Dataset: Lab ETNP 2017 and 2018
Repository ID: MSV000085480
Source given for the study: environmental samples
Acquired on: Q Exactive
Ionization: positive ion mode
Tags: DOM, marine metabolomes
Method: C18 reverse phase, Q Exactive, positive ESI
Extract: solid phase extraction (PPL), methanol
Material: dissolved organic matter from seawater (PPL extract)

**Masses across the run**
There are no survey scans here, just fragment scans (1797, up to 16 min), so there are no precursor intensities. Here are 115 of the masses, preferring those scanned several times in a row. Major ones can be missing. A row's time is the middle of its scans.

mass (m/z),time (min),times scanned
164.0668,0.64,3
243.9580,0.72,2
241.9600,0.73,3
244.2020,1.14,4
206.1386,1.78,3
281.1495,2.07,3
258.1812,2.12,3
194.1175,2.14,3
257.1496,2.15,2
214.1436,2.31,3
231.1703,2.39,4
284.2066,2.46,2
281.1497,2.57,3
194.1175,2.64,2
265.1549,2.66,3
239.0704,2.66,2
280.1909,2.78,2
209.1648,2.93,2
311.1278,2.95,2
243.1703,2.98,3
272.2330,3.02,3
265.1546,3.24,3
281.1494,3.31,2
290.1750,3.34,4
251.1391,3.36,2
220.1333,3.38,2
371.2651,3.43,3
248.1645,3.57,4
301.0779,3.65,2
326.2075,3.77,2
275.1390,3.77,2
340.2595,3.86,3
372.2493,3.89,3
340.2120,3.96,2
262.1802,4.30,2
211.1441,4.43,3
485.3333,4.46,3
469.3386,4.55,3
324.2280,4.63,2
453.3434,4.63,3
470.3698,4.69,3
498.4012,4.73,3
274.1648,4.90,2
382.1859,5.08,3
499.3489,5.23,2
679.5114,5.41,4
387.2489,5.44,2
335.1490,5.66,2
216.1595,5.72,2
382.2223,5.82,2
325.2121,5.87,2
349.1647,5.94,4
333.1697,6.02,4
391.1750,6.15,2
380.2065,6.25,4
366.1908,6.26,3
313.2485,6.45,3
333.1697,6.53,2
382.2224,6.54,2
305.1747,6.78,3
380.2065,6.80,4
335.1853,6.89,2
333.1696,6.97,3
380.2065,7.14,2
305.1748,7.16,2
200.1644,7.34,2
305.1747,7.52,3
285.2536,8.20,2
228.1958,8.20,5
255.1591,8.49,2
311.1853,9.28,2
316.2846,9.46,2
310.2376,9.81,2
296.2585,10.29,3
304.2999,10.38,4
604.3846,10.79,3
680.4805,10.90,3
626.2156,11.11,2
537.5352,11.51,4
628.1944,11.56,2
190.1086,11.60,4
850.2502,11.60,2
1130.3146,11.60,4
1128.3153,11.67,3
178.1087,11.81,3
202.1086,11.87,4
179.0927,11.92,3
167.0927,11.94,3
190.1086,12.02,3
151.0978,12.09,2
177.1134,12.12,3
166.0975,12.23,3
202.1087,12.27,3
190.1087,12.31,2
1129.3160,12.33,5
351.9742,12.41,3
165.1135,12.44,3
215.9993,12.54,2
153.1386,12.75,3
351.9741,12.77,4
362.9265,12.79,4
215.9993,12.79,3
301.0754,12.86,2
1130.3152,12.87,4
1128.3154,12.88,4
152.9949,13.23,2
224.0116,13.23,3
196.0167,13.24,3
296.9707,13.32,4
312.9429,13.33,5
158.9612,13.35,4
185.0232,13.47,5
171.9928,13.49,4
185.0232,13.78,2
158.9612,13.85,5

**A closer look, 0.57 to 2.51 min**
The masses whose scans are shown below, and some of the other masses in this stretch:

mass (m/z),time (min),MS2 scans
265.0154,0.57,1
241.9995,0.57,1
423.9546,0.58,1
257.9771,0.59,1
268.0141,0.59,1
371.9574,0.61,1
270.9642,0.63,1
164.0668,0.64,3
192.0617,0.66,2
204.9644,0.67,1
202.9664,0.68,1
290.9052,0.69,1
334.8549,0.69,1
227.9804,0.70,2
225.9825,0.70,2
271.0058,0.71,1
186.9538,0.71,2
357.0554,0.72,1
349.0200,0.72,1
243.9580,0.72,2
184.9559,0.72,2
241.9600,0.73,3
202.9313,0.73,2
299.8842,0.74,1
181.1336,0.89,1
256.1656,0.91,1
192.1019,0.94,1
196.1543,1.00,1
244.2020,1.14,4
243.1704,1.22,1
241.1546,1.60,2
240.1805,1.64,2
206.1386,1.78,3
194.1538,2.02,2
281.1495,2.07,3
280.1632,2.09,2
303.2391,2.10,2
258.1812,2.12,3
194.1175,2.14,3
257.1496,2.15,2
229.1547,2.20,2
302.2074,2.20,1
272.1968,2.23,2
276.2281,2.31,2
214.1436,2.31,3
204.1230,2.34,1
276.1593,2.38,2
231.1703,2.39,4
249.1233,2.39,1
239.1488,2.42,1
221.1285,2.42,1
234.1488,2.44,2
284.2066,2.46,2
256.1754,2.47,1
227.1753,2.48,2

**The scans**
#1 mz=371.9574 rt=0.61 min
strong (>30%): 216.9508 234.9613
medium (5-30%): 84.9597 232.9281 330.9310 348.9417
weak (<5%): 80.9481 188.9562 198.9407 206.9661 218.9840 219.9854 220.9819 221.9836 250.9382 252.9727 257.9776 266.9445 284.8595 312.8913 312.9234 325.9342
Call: Likely inorganic or metal-containing ion.

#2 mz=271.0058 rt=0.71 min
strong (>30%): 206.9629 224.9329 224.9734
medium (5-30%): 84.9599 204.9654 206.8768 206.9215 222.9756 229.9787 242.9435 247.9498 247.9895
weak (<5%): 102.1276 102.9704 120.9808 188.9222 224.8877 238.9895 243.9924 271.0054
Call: Likely inorganic or metal-containing ion.

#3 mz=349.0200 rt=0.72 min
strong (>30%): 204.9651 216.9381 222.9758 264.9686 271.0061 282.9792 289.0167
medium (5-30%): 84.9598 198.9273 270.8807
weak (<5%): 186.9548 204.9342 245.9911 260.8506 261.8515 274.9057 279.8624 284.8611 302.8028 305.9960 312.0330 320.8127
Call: Likely inorganic or metal-containing ion.

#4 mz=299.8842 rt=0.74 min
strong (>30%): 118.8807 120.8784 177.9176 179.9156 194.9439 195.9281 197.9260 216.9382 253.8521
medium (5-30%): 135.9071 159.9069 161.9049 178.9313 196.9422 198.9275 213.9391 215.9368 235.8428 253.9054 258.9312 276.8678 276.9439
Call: Likely inorganic or metal-containing ion.

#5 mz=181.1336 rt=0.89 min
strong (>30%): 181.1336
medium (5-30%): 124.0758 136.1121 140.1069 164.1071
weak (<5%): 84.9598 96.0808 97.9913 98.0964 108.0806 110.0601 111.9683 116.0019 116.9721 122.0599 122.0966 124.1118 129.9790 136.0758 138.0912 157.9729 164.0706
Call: The ion is C10H17N2O+.
Annotated peaks: 96.0808 C6H10N+ (C4H7NO lost); 98.0964 C6H12N+ (C4H5NO lost); 108.0806 C7H10N+ (C3H7NO lost); 110.0601 C6H8NO+ (C4H9N lost); 122.0599 C7H8NO+ (C3H9N lost); 122.0966 C8H12N+ (C2H5NO lost); 124.0758 C7H10NO+ (C3H7N lost); 124.1118 C8H14N+ (C2H3NO lost); 136.0758 C8H10NO+ (C2H7N lost); 136.1121 C9H14N+ (CH3NO lost); 138.0912 C8H12NO+ (C2H5N lost); 140.1069 C8H14NO+ (C2H3N lost); 164.1071 C10H14NO+ (NH3 lost); 181.1336 C10H17N2O+ (precursor)

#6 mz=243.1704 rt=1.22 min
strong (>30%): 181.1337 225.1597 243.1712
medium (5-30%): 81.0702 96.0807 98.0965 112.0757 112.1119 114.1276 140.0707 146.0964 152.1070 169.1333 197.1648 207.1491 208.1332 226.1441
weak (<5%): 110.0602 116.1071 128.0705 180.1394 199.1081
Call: The ion is C12H23N2O3+.
Annotated peaks: 81.0702 C6H9+ (C6H14N2O3 lost); 96.0807 C6H10N+ (C6H13NO3 lost); 98.0965 C6H12N+ (C6H11NO3 lost); 110.0602 C6H8NO+ (C6H15NO2 lost); 112.0757 C6H10NO+ (C6H13NO2 lost); 112.1119 C7H14N+ (C5H9NO3 lost); 114.1276 C7H16N+ (C5H7NO3 lost); 116.1071 C6H14NO+ (C6H9NO2 lost); 128.0705 C6H10NO2+ (C6H13NO lost); 140.0707 C7H10NO2+ (C5H13NO lost); 146.0964 C10H12N+; 152.1070 C9H14NO+ (C3H9NO2 lost); 169.1333 C9H17N2O+ (C3H6O2 lost); 181.1337 C10H17N2O+ (C2H6O2 lost); 197.1648 C11H21N2O+ (CH2O2 lost); 199.1081 C9H15N2O3+ (C3H8 lost); 207.1491 C12H19N2O+ (2 H2O lost); 208.1332 C12H18NO2+ (H2O + NH3 lost); 225.1597 C12H21N2O2+ (H2O lost); 226.1441 C12H20NO3+ (NH3 lost); 243.1712 C12H23N2O3+ (precursor)

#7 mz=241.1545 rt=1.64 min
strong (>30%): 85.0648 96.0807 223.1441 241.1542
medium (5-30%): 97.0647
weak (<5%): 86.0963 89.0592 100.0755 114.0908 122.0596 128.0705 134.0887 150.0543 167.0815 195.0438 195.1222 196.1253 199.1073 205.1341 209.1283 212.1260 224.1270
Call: The ion is C12H21N2O3+.
Annotated peaks: 85.0648 C5H9O+ (C7H12N2O2 lost); 96.0807 C6H10N+ (C6H11NO3 lost); 97.0647 C6H9O+ (C6H12N2O2 lost); 205.1341 C12H17N2O+ (2 H2O lost); 223.1441 C12H19N2O2+ (H2O lost); 241.1542 C12H21N2O3+ (precursor)

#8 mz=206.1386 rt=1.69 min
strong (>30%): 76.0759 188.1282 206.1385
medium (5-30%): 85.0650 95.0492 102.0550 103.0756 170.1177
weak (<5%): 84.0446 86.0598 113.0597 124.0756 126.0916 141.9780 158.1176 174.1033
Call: [M+H]+ of Dexpanthenol (C9H19NO4); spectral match. CC(C)(CO)C(O)C(=O)NCCCO.
Annotated peaks: 76.0759 C3H10NO+ (C6H10O3 lost); 84.0446 C4H6NO+; 85.0650 C5H9O+ (C4H11NO3 lost); 86.0598 C4H8NO+ (C5H12O3 lost); 95.0492 C6H7O+; 102.0550 C4H8NO2+ (C5H12O2 lost); 103.0756 C5H11O2+ (C4H9NO2 lost); 113.0597 C6H9O2+; 124.0756 C7H10NO+; 170.1177 C9H16NO2+ (2 H2O lost); 188.1282 C9H18NO3+ (H2O lost); 206.1385 C9H20NO4+ (precursor)

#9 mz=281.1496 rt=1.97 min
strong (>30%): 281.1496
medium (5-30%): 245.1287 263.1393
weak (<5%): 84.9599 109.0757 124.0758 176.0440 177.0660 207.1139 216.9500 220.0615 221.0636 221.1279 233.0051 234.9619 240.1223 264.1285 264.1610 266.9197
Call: The ion is C14H21N2O4+.
Ranked candidates for C14H20N2O4 [M+H]+: NCCCC(NC(Cc1ccccc1)C(=O)O)C(=O)O: 0.16; 2,5-bis(propylamino)terephthalic acid, CCCNc1cc(C(=O)O)c(NCCC)cc1C(=O)O: 0.09; not listed: 0.75
Annotated peaks: 177.0660 C9H9N2O2+ (C5H12O2 lost); 245.1287 C14H17N2O2+ (2 H2O lost); 263.1393 C14H19N2O3+ (H2O lost); 281.1496 C14H21N2O4+ (precursor)

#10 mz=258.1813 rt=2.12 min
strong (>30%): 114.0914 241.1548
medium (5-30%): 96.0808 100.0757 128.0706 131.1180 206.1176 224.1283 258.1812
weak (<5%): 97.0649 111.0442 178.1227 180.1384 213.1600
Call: The ion is C12H24N3O3+. Class: Fatty Acyls.
Annotated peaks: 96.0808 C6H10N+ (C6H14N2O3 lost); 100.0757 C5H10NO+ (C7H14N2O2 lost); 114.0914 C6H12NO+ (C6H12N2O2 lost); 128.0706 C6H10NO2+ (C6H14N2O lost); 131.1180 C6H15N2O+ (C6H9NO2 lost); 241.1548 C12H21N2O3+ (NH3 lost); 258.1812 C12H24N3O3+ (precursor)

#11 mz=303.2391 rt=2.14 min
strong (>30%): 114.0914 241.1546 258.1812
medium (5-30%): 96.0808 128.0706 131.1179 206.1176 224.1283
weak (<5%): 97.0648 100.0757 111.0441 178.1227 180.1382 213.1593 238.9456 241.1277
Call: Neutral losses: C2H7N to 258.1812. By mass alone: 131.1179 C6H15N2O+, 128.0706 C6H10NO2+, 114.0914 C6H12NO+, 96.0808 C6H10N+. Tentative formulas, best first: C14H31N4O3+ 0.39.

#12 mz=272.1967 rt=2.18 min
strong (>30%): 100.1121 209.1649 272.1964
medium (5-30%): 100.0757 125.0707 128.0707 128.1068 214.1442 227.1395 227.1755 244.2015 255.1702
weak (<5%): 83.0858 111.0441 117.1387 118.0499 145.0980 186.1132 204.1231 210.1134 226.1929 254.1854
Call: C13H26N3O3+; most likely C13H25N3O3 as [M+H]+. No structure assigned.
Annotated peaks: 83.0858 C6H11+ (C7H15N3O3 lost); 100.0757 C5H10NO+ (C8H16N2O2 lost); 100.1121 C6H14N+ (C7H12N2O3 lost); 111.0441 C6H7O2+ (C7H19N3O lost); 117.1387 C6H17N2+ (C7H9NO3 lost); 125.0707 C6H9N2O+ (C7H17NO2 lost); 128.0707 C6H10NO2+ (C7H16N2O lost); 128.1068 C7H14NO+ (C6H12N2O2 lost); 209.1649 C12H21N2O+ (CH5NO2 lost); 214.1442 C11H20NO3+ (C2H6N2 lost); 227.1395 C11H19N2O3+ (C2H7N lost); 227.1755 C12H23N2O2+ (CH3NO lost); 244.2015 C12H26N3O2+ (CO lost); 255.1702 C13H23N2O3+ (NH3 lost); 272.1964 C13H26N3O3+ (precursor)

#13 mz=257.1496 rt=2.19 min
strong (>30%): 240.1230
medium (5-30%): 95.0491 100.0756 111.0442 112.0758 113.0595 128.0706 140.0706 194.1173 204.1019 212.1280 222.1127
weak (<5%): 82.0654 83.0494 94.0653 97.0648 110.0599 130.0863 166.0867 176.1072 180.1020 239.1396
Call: The ion is C12H21N2O4+.
Annotated peaks: 95.0491 C6H7O+ (C6H14N2O3 lost); 100.0756 C5H10NO+ (C7H11NO3 lost); 111.0442 C6H7O2+ (C6H14N2O2 lost); 112.0758 C6H10NO+ (C6H11NO3 lost); 113.0595 C6H9O2+ (C6H12N2O2 lost); 128.0706 C6H10NO2+ (C6H11NO2 lost); 130.0863 C6H12NO2+ (C6H9NO2 lost); 140.0706 C7H10NO2+ (C5H11NO2 lost); 194.1173 C11H16NO2+ (CH5NO2 lost); 204.1019 C12H14NO2+ (2 H2O + NH3 lost); 212.1280 C11H18NO3+ (CH3NO lost); 222.1127 C12H16NO3+ (H2O + NH3 lost); 240.1230 C12H18NO4+ (NH3 lost)

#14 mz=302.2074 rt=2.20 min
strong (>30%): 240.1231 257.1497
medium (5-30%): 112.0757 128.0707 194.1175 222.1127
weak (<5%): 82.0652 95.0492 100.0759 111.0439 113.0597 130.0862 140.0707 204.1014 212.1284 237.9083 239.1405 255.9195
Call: Ion formula probably C14H28N3O4+. The call may need more than this one scan.

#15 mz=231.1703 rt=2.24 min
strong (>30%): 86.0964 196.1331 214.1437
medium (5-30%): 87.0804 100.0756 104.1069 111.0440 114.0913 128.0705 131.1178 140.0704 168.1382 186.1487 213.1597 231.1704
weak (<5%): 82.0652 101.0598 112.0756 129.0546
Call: The ion is C11H23N2O3+.
Annotated peaks: 86.0964 C5H12N+ (C6H11NO3 lost); 87.0804 C5H11O+ (C6H12N2O2 lost); 100.0756 C5H10NO+ (C6H13NO2 lost); 104.1069 C5H14NO+ (C6H9NO2 lost); 111.0440 C6H7O2+; 114.0913 C6H12NO+ (C5H11NO2 lost); 128.0705 C6H10NO2+ (C5H13NO lost); 131.1178 C6H15N2O+ (C5H8O2 lost); 168.1382 C10H18NO+ (CH5NO2 lost); 186.1487 C10H20NO2+ (CH3NO lost); 196.1331 C11H18NO2+ (H2O + NH3 lost); 213.1597 C11H21N2O2+ (H2O lost); 214.1437 C11H20NO3+ (NH3 lost); 231.1704 C11H23N2O3+ (precursor)

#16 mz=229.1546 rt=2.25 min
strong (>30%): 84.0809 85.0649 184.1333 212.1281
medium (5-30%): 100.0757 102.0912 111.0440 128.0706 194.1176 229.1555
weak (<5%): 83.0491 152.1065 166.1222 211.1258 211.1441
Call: The ion is C11H21N2O3+.
Annotated peaks: 84.0809 C5H10N+ (C6H11NO3 lost); 85.0649 C5H9O+ (C6H12N2O2 lost); 100.0757 C5H10NO+ (C6H11NO2 lost); 102.0912 C5H12NO+ (C6H9NO2 lost); 111.0440 C6H7O2+ (C5H14N2O lost); 128.0706 C6H10NO2+ (C5H11NO lost); 184.1333 C10H18NO2+ (CH3NO lost); 194.1176 C11H16NO2+ (H2O + NH3 lost); 211.1441 C11H19N2O2+ (H2O lost); 212.1281 C11H18NO3+ (NH3 lost); 229.1555 C11H21N2O3+ (precursor)

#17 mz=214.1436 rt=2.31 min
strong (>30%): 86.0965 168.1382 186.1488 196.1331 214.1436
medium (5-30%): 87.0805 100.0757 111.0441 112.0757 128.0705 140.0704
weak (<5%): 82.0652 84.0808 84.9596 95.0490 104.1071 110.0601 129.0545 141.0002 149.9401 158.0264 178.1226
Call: The ion is C11H20NO3+.
Annotated peaks: 86.0965 C5H12N+ (C6H8O3 lost); 87.0805 C5H11O+ (C6H9NO2 lost); 100.0757 C5H10NO+ (C6H10O2 lost); 104.1071 C5H14NO+ (C6H6O2 lost); 111.0441 C6H7O2+ (C5H13NO lost); 112.0757 C6H10NO+ (C5H10O2 lost); 128.0705 C6H10NO2+ (C5H10O lost); 140.0704 C7H10NO2+ (C4H10O lost); 168.1382 C10H18NO+ (CH2O2 lost); 178.1226 C11H16NO+ (2 H2O lost); 186.1488 C10H20NO2+ (CO lost); 196.1331 C11H18NO2+ (H2O lost); 214.1436 C11H20NO3+ (precursor)

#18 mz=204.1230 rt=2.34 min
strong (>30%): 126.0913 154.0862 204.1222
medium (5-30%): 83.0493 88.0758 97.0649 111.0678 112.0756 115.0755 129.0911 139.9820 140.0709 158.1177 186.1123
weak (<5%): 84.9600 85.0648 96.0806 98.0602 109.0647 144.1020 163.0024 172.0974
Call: The ion is C9H18NO4+.
Annotated peaks: 83.0493 C5H7O+ (C4H11NO3 lost); 88.0758 C4H10NO+ (C5H8O3 lost); 96.0806 C6H10N+ (C3H8O4 lost); 97.0649 C6H9O+ (C3H9NO3 lost); 98.0602 C5H8NO+ (C4H10O3 lost); 112.0756 C6H10NO+ (C3H8O3 lost); 115.0755 C6H11O2+ (C3H7NO2 lost); 126.0913 C7H12NO+ (C2H6O3 lost); 129.0911 C7H13O2+ (C2H5NO2 lost); 140.0709 C7H10NO2+; 144.1020 C7H14NO2+ (C2H4O2 lost); 154.0862 C8H12NO2+; 158.1177 C8H16NO2+ (CH2O2 lost); 186.1123 C9H16NO3+ (H2O lost); 204.1222 C9H18NO4+ (precursor)

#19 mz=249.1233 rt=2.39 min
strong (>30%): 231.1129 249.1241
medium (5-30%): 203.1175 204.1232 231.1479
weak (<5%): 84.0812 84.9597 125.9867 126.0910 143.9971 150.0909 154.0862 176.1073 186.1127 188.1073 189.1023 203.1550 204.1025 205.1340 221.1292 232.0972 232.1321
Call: Ion formula probably C13H17N2O3+.
Annotated peaks: 154.0862 C8H12NO2+ (C5H5NO lost); 176.1073 C11H14NO+ (C2H3NO2 lost); 188.1073 C12H14NO+ (CH3NO2 lost); 203.1175 C12H15N2O+ (CH2O2 lost); 204.1025 C12H14NO2+ (CH3NO lost); 205.1340 C12H17N2O+ (CO2 lost); 221.1292 C12H17N2O2+ (CO lost); 231.1129 C13H15N2O2+ (H2O lost); 232.0972 C13H14NO3+ (NH3 lost); 249.1241 C13H17N2O3+ (precursor)

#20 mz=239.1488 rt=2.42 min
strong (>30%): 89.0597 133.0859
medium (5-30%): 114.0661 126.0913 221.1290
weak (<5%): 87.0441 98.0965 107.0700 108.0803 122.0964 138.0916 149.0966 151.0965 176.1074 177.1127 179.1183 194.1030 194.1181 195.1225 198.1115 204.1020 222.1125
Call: The ion is C10H23O6+. May be an in-source fragment.
Annotated peaks: 89.0597 C4H9O2+ (C6H14O4 lost); 133.0859 C6H13O3+ (C4H10O3 lost); 177.1127 C8H17O4+ (C2H6O2 lost)

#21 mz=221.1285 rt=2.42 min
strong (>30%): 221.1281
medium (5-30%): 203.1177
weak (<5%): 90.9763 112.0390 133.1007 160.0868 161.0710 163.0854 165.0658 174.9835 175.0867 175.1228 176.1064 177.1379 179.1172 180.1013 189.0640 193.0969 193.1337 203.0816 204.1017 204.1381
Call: The ion is C12H17N2O2+.
Annotated peaks: 112.0390 C5H6NO2+ (C7H11N lost); 133.1007 C10H13+ (C2H4N2O2 lost); 161.0710 C9H9N2O+ (C3H8O lost); 165.0658 C8H9N2O2+ (C4H8 lost); 175.0867 C10H11N2O+ (C2H6O lost); 175.1228 C11H15N2+ (CH2O2 lost); 176.1064 C11H14NO+ (CH3NO lost); 177.1379 C11H17N2+ (CO2 lost); 179.1172 C10H15N2O+ (C2H2O lost); 180.1013 C10H14NO2+ (C2H3N lost); 193.0969 C10H13N2O2+ (C2H4 lost); 193.1337 C11H17N2O+ (CO lost); 203.1177 C12H15N2O+ (H2O lost); 204.1017 C12H14NO2+ (NH3 lost); 221.1281 C12H17N2O2+ (precursor)

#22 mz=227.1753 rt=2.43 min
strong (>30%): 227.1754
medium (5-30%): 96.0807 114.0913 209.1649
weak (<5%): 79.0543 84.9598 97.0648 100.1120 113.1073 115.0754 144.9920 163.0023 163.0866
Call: The ion is C12H23N2O2+.
Annotated peaks: 79.0543 C6H7+ (C6H16N2O2 lost); 96.0807 C6H10N+ (C6H13NO2 lost); 97.0648 C6H9O+ (C6H14N2O lost); 100.1120 C6H14N+ (C6H9NO2 lost); 113.1073 C6H13N2+ (C6H10O2 lost); 114.0913 C6H12NO+ (C6H11NO lost); 115.0754 C6H11O2+ (C6H12N2 lost); 209.1649 C12H21N2O+ (H2O lost); 227.1754 C12H23N2O2+ (precursor)

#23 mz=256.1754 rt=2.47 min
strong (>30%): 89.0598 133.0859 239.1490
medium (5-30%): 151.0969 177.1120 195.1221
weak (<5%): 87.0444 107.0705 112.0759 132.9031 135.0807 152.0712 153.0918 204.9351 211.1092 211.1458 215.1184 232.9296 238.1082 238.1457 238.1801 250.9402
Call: Best structure, with high confidence: pentaethylene glycol, OCCOCCOCCOCCOCCO (C10H22O6, [M+NH4]+). Class: Organooxygen compounds.
Ranked candidates for C10H22O6 [M+NH4]+: pentaethylene glycol, OCCOCCOCCOCCOCCO: 0.91; not listed: 0.09
Annotated peaks: 89.0598 C4H9O2+; 133.0859 C6H13O3+; 151.0969 C6H15O4+ (C4H11NO2 lost); 177.1120 C8H17O4+; 195.1221 C8H19O5+ (C2H7NO lost); 239.1490 C10H23O6+ (NH3 lost)

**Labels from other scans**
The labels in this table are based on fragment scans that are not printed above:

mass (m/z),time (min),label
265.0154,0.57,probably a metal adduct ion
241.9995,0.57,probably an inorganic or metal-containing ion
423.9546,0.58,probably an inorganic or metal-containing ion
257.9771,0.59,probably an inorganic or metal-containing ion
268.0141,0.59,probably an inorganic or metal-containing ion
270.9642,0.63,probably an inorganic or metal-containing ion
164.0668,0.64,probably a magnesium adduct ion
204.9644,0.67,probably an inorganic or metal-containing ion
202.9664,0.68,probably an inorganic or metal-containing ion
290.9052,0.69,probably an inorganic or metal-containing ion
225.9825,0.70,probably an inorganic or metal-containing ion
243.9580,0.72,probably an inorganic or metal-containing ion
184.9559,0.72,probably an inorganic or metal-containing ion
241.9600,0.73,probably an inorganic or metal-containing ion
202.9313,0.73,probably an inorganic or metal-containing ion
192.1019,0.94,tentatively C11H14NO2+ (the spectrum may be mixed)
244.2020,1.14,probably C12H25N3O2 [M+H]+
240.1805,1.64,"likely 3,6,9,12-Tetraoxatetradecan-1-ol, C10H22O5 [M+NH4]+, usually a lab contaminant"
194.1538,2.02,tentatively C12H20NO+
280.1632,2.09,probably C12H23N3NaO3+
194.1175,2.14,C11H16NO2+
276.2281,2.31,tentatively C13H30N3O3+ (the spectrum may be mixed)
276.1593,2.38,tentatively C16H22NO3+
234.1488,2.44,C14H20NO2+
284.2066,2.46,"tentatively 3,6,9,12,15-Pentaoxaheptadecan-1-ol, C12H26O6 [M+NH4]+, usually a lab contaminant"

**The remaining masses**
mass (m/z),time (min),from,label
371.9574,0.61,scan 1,probably an inorganic or metal-containing ion
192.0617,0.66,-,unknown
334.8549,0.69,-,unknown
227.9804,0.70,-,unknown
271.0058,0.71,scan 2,probably an inorganic or metal-containing ion
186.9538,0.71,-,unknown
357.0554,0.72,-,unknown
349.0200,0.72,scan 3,probably an inorganic or metal-containing ion
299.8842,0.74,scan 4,probably an inorganic or metal-containing ion
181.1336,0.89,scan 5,C10H17N2O+
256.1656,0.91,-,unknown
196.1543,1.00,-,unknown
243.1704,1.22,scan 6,C12H23N2O3+
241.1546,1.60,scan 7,C12H21N2O3+
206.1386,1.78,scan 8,"putatively Dexpanthenol, C9H19NO4 [M+H]+"
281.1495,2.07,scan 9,C14H21N2O4+
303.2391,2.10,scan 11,unknown
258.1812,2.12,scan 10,C12H24N3O3+
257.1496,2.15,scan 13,C12H21N2O4+
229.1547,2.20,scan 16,C11H21N2O3+
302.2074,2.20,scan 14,tentatively C14H28N3O4+
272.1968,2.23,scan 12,probably C13H25N3O3 [M+H]+
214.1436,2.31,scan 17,C11H20NO3+
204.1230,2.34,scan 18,C9H18NO4+
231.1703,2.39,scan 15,C11H23N2O3+
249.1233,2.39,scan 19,tentatively C13H17N2O3+
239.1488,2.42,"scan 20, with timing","probably [M+H]+ of the molecule that gives 256.1754 (pentaethylene glycol), usually a lab contaminant"
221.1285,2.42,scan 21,C12H17N2O2+
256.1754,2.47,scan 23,"pentaethylene glycol, C10H22O6 [M+NH4]+, usually a lab contaminant"
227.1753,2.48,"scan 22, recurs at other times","C12H23N2O2+ (perhaps background, or a peak's tail)"

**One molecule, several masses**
- At 2.47 min, 2 masses probably come from one molecule, pentaethylene glycol (C10H22O6), usually a lab contaminant: 256.1754 [M+NH4]+ and 239.1488 [M+H]+.